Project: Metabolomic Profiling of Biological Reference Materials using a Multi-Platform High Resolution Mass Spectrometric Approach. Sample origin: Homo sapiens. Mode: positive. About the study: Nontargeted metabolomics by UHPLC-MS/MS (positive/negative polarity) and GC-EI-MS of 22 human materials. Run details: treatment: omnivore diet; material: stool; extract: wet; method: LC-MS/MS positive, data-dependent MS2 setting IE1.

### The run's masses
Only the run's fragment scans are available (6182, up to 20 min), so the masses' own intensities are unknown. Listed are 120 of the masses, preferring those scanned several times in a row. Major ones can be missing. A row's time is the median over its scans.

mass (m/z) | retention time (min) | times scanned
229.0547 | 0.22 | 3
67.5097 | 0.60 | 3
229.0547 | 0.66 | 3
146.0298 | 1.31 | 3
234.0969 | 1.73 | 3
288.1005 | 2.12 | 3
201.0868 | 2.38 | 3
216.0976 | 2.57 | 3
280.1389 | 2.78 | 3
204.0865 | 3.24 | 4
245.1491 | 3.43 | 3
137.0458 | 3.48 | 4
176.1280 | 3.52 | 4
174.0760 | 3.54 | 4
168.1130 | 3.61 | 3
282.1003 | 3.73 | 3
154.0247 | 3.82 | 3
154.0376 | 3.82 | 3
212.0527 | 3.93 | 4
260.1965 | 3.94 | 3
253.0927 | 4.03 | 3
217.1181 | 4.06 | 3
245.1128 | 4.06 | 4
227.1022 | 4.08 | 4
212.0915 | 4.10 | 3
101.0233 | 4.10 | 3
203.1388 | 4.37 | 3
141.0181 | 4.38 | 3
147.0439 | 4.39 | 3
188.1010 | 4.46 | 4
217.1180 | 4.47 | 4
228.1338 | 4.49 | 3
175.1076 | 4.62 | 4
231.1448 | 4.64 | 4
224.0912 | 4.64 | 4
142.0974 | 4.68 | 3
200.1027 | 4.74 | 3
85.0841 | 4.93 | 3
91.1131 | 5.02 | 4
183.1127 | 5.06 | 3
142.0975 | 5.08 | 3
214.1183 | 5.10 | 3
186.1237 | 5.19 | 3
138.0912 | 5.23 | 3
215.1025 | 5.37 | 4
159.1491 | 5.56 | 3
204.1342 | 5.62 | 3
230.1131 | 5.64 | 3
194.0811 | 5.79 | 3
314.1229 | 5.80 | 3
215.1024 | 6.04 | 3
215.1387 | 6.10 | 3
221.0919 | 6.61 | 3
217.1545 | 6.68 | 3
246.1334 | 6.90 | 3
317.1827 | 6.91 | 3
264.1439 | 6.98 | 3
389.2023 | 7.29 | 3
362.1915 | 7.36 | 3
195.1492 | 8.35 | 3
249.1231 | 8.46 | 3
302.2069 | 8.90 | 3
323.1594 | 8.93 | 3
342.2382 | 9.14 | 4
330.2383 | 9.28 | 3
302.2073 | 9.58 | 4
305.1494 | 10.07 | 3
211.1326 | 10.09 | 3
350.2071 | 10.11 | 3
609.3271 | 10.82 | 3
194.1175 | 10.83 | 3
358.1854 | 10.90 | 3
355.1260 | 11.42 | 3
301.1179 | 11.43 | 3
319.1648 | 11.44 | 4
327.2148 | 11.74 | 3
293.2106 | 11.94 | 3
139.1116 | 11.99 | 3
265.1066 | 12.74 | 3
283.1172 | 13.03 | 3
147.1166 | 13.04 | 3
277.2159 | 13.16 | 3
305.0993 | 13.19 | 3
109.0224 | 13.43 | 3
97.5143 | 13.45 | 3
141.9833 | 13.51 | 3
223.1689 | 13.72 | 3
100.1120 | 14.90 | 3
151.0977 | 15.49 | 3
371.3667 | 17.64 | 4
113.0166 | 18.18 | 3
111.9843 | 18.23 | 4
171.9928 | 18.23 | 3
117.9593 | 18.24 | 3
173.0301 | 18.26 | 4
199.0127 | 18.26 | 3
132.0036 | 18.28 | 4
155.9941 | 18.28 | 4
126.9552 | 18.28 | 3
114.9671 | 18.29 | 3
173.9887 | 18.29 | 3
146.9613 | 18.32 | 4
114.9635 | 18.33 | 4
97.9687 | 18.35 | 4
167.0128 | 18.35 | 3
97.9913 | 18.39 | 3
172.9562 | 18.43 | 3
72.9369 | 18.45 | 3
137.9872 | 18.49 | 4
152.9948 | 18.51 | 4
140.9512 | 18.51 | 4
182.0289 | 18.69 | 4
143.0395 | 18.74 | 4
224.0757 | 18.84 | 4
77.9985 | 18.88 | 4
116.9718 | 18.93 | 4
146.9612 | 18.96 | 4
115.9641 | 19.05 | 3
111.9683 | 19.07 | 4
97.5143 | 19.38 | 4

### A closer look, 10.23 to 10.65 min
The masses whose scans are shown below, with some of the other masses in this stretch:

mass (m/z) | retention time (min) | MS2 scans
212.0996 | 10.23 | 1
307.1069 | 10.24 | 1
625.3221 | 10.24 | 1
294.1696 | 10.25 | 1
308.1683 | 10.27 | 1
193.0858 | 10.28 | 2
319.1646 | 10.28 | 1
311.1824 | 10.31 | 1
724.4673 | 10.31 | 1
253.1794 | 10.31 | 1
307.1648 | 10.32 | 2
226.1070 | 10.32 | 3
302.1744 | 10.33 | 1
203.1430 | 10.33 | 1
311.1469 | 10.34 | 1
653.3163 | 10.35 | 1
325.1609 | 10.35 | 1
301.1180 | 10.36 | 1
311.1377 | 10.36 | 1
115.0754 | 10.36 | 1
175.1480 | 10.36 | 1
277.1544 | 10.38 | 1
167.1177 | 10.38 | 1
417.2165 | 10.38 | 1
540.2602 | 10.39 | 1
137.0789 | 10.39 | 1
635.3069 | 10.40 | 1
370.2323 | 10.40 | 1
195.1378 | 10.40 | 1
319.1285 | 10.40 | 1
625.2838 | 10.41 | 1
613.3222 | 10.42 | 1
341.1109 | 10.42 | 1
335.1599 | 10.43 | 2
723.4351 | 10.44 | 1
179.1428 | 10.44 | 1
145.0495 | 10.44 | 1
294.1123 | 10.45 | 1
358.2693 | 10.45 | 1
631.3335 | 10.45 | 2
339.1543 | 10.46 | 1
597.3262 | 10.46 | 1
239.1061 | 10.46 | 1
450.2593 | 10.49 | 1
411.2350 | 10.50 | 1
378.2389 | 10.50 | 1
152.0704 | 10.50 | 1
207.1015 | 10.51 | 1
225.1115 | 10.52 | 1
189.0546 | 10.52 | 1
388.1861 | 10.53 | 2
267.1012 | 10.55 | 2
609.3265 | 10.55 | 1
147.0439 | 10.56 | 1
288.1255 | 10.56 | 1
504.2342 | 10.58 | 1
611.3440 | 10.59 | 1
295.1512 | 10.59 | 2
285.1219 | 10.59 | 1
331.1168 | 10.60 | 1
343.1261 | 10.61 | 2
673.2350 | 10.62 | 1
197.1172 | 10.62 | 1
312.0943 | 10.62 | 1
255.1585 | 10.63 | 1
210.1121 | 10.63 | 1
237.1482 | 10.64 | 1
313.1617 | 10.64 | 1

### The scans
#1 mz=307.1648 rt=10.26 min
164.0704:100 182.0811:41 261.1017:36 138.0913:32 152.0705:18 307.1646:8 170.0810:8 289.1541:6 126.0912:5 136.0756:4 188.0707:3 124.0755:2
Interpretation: The ion is C16H23N2O4+.
Fragment ions:
307.1646: C16H23N2O4+ precursor
289.1541: C16H21N2O3+ (H2O lost)
182.0811: C9H12NO3+
170.0810: C8H12NO3+
164.0704: C9H10NO2+
152.0705: C8H10NO2+
138.0913: C8H12NO+
126.0912: C7H12NO+

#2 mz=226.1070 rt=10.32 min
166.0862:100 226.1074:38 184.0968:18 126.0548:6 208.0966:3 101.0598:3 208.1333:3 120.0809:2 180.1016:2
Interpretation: The ion is C11H16NO4+.
Fragment ions:
226.1074: C11H16NO4+ precursor
184.0968: C9H14NO3+ (C2H2O lost)
166.0862: C9H12NO2+ (C2H4O2 lost)
126.0548: C6H8NO2+

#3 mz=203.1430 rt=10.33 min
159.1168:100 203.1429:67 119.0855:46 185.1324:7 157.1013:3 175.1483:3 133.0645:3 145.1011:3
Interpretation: The ion is C14H19O+. Possibly formed in the source.
Fragment ions:
203.1429: C14H19O+ precursor
185.1324: C14H17+ (H2O lost)
159.1168: C12H15+ (C2H4O lost)
119.0855: C9H11+ (C5H8O lost)

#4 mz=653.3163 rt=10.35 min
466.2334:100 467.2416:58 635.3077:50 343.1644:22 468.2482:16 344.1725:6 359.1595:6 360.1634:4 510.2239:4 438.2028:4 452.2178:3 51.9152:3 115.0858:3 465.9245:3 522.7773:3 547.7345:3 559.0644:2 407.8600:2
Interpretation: Precursor loses H2O to 635.3077. Formula candidates: C34H45N4O9+, score 0.10.

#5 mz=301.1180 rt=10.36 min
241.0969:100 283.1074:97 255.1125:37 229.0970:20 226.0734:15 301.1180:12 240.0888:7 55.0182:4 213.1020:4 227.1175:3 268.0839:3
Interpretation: The ion is C16H17N2O4+.
Fragment ions:
301.1180: C16H17N2O4+ precursor
283.1074: C16H15N2O3+ (H2O lost)
255.1125: C15H15N2O2+ (CH2O2 lost)
241.0969: C14H13N2O2+ (C2H4O2 lost)
229.0970: C13H13N2O2+ (C3H4O2 lost)
226.0734: C13H10N2O2+•

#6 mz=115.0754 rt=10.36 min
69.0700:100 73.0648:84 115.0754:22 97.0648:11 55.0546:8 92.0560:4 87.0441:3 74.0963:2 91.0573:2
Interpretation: The ion is C6H11O2+.
Fragment ions:
115.0754: C6H11O2+ precursor
97.0648: C6H9O+ (H2O lost)
73.0648: C4H9O+ (C2H2O lost)
69.0700: C5H9+ (CH2O2 lost)
55.0546: C4H7+ (C2H4O2 lost)

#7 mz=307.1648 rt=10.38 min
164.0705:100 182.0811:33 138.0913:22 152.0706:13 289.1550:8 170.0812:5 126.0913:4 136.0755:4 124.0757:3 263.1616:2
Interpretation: The ion is C16H23N2O4+.
Fragment ions:
289.1550: C16H21N2O3+ (H2O lost)
182.0811: C9H12NO3+
170.0812: C8H12NO3+
164.0705: C9H10NO2+
152.0706: C8H10NO2+
138.0913: C8H12NO+
126.0913: C7H12NO+

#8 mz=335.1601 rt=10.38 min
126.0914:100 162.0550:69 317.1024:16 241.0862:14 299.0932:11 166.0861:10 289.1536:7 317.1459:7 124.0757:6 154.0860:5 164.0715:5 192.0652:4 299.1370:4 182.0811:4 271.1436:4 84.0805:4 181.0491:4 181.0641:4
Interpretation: Tentative composition C17H23N2O5+.
Fragment ions:
289.1536: C16H21N2O3+ (CH2O2 lost)
271.1436: C16H19N2O2+ (CH2O2 + H2O lost)
241.0862: C15H13O3+
192.0652: C10H10NO3+
182.0811: C9H12NO3+
166.0861: C9H12NO2+
164.0715: C9H10NO2+
162.0550: C9H8NO2+
154.0860: C8H12NO2+
126.0914: C7H12NO+
124.0757: C7H10NO+

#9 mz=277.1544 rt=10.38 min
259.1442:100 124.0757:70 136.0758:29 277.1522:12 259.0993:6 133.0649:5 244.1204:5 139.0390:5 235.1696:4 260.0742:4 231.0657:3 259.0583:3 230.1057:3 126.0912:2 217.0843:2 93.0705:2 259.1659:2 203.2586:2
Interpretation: Ion C15H21N2O3+, likely [M+H]+ of C15H20N2O3; structure open.
Fragment ions:
277.1522: C15H21N2O3+ precursor
259.1442: C15H19N2O2+ (H2O lost)
139.0390: C7H7O3+
136.0758: C8H10NO+
133.0649: C9H9O+
124.0757: C7H10NO+

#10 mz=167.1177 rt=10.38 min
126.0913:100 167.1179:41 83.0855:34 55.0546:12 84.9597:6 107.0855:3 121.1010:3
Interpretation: The ion is C9H15N2O+.
Fragment ions:
167.1179: C9H15N2O+ precursor
126.0913: C7H12NO+ (C2H3N lost)
83.0855: C6H11+ (C3H4N2O lost)
55.0546: C4H7+

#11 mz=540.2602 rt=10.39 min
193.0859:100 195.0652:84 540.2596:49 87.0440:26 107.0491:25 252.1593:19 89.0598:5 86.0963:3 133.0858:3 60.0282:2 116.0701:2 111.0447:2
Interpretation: Tentative composition C25H43NNaO8S+. This ion alone may not settle the call.
Fragment ions:
540.2596: C25H43NNaO8S+ precursor
252.1593: C14H22NO3+
195.0652: C10H11O4+
193.0859: C11H13O3+
107.0491: C7H7O+
89.0598: C4H9O2+
87.0440: C4H7O2+

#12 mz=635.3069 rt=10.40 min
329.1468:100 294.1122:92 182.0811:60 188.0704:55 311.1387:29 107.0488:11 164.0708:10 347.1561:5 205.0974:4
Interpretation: By mass alone: 107.0488 C7H7O+. Formula candidates: C34H43N4O8+, score 0.10.

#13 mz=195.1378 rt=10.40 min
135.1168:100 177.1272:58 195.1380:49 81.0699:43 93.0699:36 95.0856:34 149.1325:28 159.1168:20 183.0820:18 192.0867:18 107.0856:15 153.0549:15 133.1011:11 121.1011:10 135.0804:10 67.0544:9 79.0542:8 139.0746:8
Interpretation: The ion is C12H19O2+. Likely class: Lactones.
Fragment ions:
195.1380: C12H19O2+ precursor
177.1272: C12H17O+ (H2O lost)
159.1168: C12H15+ (2 H2O lost)
149.1325: C11H17+ (CH2O2 lost)
139.0746: C8H11O2+ (C4H8 lost)
135.1168: C10H15+ (C2H4O2 lost)
135.0804: C9H11O+ (C3H8O lost)
133.1011: C10H13+ (C2H6O2 lost)
121.1011: C9H13+ (C3H6O2 lost)
107.0856: C8H11+ (C4H8O2 lost)
95.0856: C7H11+
93.0699: C7H9+
81.0699: C6H9+
79.0542: C6H7+
67.0544: C5H7+

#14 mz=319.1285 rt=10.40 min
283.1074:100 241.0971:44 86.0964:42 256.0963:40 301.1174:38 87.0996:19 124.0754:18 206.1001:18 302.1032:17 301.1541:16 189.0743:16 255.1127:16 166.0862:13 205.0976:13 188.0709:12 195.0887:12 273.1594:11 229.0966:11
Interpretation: Ion C16H19N2O5+, likely [M+H]+ of C16H18N2O5; structure open.
Fragment ions:
302.1032: C16H16NO5+ (NH3 lost)
301.1174: C16H17N2O4+ (H2O lost)
283.1074: C16H15N2O3+ (2 H2O lost)
256.0963: C15H14NO3+ (CH5NO2 lost)
255.1127: C15H15N2O2+ (CH2O2 + H2O lost)
241.0971: C14H13N2O2+ (C2H6O3 lost)
229.0966: C13H13N2O2+ (C3H6O3 lost)
205.0976: C11H13N2O2+
195.0887: C10H13NO3+•
188.0709: C11H10NO2+
166.0862: C9H12NO2+
124.0754: C7H10NO+
86.0964: C5H12N+

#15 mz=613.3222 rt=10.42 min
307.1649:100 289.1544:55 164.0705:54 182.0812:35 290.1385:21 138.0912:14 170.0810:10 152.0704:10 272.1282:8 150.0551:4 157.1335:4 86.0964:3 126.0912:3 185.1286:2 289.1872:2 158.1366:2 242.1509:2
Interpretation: The ion at 307.1649 would be the monomer if this is a proton-bound dimer. By mass alone: 170.0810 C8H12NO3+, 152.0704 C8H10NO2+, 138.0912 C8H12NO+. Formula candidates: C32H45N4O8+, score 0.15.

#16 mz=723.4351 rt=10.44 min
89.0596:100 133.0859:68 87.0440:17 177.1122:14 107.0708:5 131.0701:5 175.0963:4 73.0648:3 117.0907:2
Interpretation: [M+H]+ of C32H66O17: HO-PEG16-OH, OCCOCCOCCOCCOCCOCCOCCOCCOCCOCCOCCOCCOCCOCCOCCOCCO. Likely class: Organooxygen compounds.
Structure candidates for C32H66O17 [M+H]+, most likely first:
HO-PEG16-OH, OCCOCCOCCOCCOCCOCCOCCOCCOCCOCCOCCOCCOCCOCCOCCOCCO 0.95
none of these 0.05
Fragment ions:
177.1122: C8H17O4+ (*CCOCCOCCOCCO)
133.0859: C6H13O3+ (*CCOCCOCCO)
131.0701: C6H11O3+
107.0708: C4H11O3+ (*OCCOCCO)
89.0596: C4H9O2+ (*CCOCCO)
87.0440: C4H7O2+

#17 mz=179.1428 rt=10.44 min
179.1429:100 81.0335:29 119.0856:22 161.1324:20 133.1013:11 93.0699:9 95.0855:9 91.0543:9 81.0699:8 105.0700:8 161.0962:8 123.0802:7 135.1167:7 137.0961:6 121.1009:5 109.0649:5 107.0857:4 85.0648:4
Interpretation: The ion is C12H19O+.
Fragment ions:
179.1429: C12H19O+ precursor
161.1324: C12H17+ (H2O lost)
137.0961: C9H13O+ (C3H6 lost)
135.1167: C10H15+ (C2H4O lost)
133.1013: C10H13+ (C2H6O lost)
123.0802: C8H11O+ (C4H8 lost)
121.1009: C9H13+ (C3H6O lost)
119.0856: C9H11+ (C3H8O lost)
109.0649: C7H9O+ (C5H10 lost)
107.0857: C8H11+ (C4H8O lost)
105.0700: C8H9+ (C4H10O lost)
95.0855: C7H11+ (C5H8O lost)
93.0699: C7H9+ (C5H10O lost)
91.0543: C7H7+ (C5H12O lost)
85.0648: C5H9O+ (C7H10 lost)
81.0699: C6H9+ (C6H10O lost)
81.0335: C5H5O+ (C7H14 lost)

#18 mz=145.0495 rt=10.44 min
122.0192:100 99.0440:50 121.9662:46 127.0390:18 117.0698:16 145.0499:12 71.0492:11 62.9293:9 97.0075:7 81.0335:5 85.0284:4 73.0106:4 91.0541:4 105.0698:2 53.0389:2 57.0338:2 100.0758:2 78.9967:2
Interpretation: The ion is C6H9O4+.

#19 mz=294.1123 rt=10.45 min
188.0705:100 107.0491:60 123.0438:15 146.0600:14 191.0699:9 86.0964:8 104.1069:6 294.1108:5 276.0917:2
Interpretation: Tentative composition C18H16NO3+.
Fragment ions:
294.1108: C18H16NO3+ precursor
191.0699: C11H11O3+
188.0705: C11H10NO2+
146.0600: C9H8NO+
123.0438: C7H7O2+
107.0491: C7H7O+

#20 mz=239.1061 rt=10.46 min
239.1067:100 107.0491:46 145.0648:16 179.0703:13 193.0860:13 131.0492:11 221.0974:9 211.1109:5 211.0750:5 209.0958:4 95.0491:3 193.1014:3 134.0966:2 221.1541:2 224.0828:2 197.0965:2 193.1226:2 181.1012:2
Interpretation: The ion is C16H15O2+.
Fragment ions:
239.1067: C16H15O2+ precursor
211.1109: C15H15O+ (CO lost)
211.0750: C14H11O2+ (C2H4 lost)
209.0958: C15H13O+ (CH2O lost)
197.0965: C14H13O+ (C2H2O lost)
193.1014: C15H13+ (CH2O2 lost)
145.0648: C10H9O+ (C6H6O lost)
131.0492: C9H7O+
107.0491: C7H7O+
95.0491: C6H7O+

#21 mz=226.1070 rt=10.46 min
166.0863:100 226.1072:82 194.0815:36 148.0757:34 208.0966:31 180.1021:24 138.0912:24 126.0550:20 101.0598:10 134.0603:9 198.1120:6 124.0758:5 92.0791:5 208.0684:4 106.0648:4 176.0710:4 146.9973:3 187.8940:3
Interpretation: Ion C11H16NO4+, likely [M+H]+ of C11H15NO4; structure open.
Fragment ions:
226.1072: C11H16NO4+ precursor
208.0966: C11H14NO3+ (H2O lost)
198.1120: C10H16NO3+ (CO lost)
194.0815: C10H12NO3+ (CH4O lost)
180.1021: C10H14NO2+ (CH2O2 lost)
166.0863: C9H12NO2+ (C2H4O2 lost)
148.0757: C9H10NO+ (C2H6O3 lost)
138.0912: C8H12NO+ (C3H4O3 lost)
134.0603: C8H8NO+ (C3H8O3 lost)
126.0550: C6H8NO2+
124.0758: C7H10NO+
101.0598: C5H9O2+

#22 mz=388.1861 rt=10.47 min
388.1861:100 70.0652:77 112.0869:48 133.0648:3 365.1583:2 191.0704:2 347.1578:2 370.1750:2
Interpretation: Level 4: C20H25N3O5 | [M+H]+.
Fragment ions:
388.1861: C20H26N3O5+ precursor
112.0869: C5H10N3+
70.0652: C4H8N+

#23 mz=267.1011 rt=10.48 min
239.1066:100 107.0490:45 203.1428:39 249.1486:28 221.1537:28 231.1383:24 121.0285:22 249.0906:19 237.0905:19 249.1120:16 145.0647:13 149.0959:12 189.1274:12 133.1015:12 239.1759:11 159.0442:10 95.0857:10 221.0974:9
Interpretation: The ion is C17H15O3+.
Fragment ions:
249.0906: C17H13O2+ (H2O lost)
239.1066: C16H15O2+ (CO lost)
237.0905: C16H13O2+ (CH2O lost)
159.0442: C10H7O2+
145.0647: C10H9O+
121.0285: C7H5O2+
107.0490: C7H7O+

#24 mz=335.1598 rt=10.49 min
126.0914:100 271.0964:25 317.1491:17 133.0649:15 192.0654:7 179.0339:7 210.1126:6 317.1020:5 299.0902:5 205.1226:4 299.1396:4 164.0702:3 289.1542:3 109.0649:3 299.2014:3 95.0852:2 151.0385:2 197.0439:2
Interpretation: Ion C17H23N2O5+, likely [M+H]+ of C17H22N2O5; structure open.
Fragment ions:
317.1491: C17H21N2O4+ (H2O lost)
271.0964: C16H15O4+
210.1126: C11H16NO3+
205.1226: C13H17O2+
192.0654: C10H10NO3+
179.0339: C9H7O4+
133.0649: C9H9O+
126.0914: C7H12NO+

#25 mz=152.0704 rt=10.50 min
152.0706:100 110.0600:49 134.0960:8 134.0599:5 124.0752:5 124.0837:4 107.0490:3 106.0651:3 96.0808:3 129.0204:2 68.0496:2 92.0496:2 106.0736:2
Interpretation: The ion is C8H10NO2+.
Fragment ions:
152.0706: C8H10NO2+ precursor
134.0599: C8H8NO+ (H2O lost)
124.0752: C7H10NO+ (CO lost)
110.0600: C6H8NO+ (C2H2O lost)
107.0490: C7H7O+ (CH3NO lost)
106.0651: C7H8N+ (CH2O2 lost)
96.0808: C6H10N+ (C2O2 lost)

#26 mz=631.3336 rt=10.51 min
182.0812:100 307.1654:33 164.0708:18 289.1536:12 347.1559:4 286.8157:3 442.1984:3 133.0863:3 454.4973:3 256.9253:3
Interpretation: Formula candidates: C32H47N4O9+, score 0.09.

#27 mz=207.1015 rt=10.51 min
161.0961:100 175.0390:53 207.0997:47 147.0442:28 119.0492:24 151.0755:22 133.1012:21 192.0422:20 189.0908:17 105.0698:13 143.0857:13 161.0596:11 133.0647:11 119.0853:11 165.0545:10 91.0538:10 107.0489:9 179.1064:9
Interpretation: The ion is C12H15O3+.
Fragment ions:
207.0997: C12H15O3+ precursor
189.0908: C12H13O2+ (H2O lost)
179.1064: C11H15O2+ (CO lost)
165.0545: C9H9O3+ (C3H6 lost)
161.0961: C11H13O+ (CH2O2 lost)
161.0596: C10H9O2+ (C2H6O lost)
151.0755: C9H11O2+ (C3H4O lost)
147.0442: C9H7O2+ (C3H8O lost)
143.0857: C11H11+ (CH2O2 + H2O lost)
133.1012: C10H13+ (C2H2O3 lost)
133.0647: C9H9O+ (C3H6O2 lost)
119.0853: C9H11+ (C3H4O3 lost)
119.0492: C8H7O+ (C4H8O2 lost)
107.0489: C7H7O+
105.0698: C8H9+
91.0538: C7H7+

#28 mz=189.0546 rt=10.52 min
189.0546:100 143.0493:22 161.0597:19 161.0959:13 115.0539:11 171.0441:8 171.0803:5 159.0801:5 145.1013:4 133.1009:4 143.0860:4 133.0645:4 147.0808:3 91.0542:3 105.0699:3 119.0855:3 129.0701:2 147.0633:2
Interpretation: The ion is C11H9O3+.
Fragment ions:
189.0546: C11H9O3+ precursor
171.0441: C11H7O2+ (H2O lost)
161.0597: C10H9O2+ (CO lost)
143.0493: C10H7O+ (CH2O2 lost)
133.0645: C9H9O+ (C2O2 lost)
115.0539: C9H7+ (C2H2O3 lost)
105.0699: C8H9+ (C3O3 lost)
91.0542: C7H7+ (C4H2O3 lost)

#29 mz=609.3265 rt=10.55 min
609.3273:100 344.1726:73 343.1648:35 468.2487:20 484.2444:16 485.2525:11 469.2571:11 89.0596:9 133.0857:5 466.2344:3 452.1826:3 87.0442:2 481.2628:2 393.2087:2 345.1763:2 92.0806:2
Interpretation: By mass alone: 133.0857 C6H13O3+, 89.0596 C4H9O2+.

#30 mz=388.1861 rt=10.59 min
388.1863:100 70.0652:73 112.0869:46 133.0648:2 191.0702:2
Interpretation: Ion C20H26N3O5+; neutral C20H25N3O5, RDBE 10; structure open.
Fragment ions:
388.1863: C20H26N3O5+ precursor
112.0869: C5H10N3+
70.0652: C4H8N+

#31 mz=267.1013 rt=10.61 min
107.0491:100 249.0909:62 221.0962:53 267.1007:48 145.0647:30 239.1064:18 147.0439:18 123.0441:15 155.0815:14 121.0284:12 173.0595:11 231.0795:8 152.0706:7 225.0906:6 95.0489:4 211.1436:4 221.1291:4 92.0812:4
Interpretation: The ion is C17H15O3+.
Fragment ions:
267.1007: C17H15O3+ precursor
249.0909: C17H13O2+ (H2O lost)
239.1064: C16H15O2+ (CO lost)
231.0795: C17H11O+ (2 H2O lost)
225.0906: C15H13O2+ (C2H2O lost)
221.0962: C16H13O+ (CH2O2 lost)
173.0595: C11H9O2+ (C6H6O lost)
147.0439: C9H7O2+
145.0647: C10H9O+
123.0441: C7H7O2+
121.0284: C7H5O2+
107.0491: C7H7O+
95.0489: C6H7O+

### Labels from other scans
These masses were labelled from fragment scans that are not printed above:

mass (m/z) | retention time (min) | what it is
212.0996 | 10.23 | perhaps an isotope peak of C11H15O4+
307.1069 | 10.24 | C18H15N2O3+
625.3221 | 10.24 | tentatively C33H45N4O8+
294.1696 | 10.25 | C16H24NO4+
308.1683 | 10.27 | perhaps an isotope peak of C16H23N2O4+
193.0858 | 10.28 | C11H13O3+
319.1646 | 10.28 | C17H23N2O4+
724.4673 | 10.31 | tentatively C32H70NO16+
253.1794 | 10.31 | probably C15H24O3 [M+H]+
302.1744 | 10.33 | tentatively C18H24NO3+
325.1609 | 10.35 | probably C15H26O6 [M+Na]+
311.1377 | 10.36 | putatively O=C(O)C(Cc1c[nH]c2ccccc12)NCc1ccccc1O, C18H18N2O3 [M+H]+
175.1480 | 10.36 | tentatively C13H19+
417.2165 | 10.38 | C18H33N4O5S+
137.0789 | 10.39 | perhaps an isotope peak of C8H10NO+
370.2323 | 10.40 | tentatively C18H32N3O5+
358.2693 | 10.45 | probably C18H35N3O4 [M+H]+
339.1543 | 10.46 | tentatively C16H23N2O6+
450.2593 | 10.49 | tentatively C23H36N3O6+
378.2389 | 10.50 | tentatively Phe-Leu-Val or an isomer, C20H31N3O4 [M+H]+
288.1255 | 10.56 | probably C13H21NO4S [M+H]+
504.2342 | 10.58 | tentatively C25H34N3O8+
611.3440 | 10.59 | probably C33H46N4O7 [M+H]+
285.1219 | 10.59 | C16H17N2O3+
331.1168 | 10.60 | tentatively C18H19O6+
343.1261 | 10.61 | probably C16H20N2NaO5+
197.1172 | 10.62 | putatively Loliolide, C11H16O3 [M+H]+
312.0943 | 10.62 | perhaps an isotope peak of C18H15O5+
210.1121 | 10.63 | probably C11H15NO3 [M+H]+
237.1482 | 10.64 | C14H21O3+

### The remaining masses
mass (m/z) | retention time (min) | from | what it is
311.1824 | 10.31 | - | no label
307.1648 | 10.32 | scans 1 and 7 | C16H23N2O4+
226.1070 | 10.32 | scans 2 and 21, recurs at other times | probably C11H15NO4 [M+H]+ (perhaps background, or a peak's tail)
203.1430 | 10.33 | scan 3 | C14H19O+
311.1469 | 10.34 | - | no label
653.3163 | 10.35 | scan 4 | no label
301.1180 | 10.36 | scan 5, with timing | probably [M+H-H2O]+ of the molecule that gives 319.1285 (C16H18N2O5)
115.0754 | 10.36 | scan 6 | C6H11O2+
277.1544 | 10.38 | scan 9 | probably C15H20N2O3 [M+H]+
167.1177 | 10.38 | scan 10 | C9H15N2O+
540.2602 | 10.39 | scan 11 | tentatively C25H43NNaO8S+
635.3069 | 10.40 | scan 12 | no label
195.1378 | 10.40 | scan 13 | C12H19O2+
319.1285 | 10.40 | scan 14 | probably C16H18N2O5 [M+H]+
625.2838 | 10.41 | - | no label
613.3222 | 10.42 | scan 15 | no label
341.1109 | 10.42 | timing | probably [M+Na]+ of the molecule that gives 319.1285 (C16H18N2O5)
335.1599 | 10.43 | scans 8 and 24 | probably C17H22N2O5 [M+H]+
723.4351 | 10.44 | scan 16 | HO-PEG16-OH, C32H66O17 [M+H]+, usually a lab contaminant
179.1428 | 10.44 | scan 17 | C12H19O+
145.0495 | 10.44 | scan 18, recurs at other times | probably C6H9O4+ (perhaps background, or a peak's tail)
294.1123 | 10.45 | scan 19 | tentatively C18H16NO3+
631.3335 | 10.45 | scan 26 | no label
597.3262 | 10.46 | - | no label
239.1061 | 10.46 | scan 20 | C16H15O2+
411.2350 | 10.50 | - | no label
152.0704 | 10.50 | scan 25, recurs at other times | C8H10NO2+ (perhaps background, or a peak's tail)
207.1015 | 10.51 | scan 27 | C12H15O3+
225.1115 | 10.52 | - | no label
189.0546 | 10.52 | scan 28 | C11H9O3+
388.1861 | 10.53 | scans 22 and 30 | probably C20H25N3O5 [M+H]+
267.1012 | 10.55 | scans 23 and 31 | C17H15O3+
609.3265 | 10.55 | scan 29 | no label
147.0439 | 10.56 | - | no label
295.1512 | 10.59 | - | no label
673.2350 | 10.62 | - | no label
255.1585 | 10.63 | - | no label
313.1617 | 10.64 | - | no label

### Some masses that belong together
- At 10.40 min, 3 masses probably come from one molecule, C16H18N2O5: 319.1285 [M+H]+, 341.1109 [M+Na]+ and 301.1180 [M+H-H2O]+.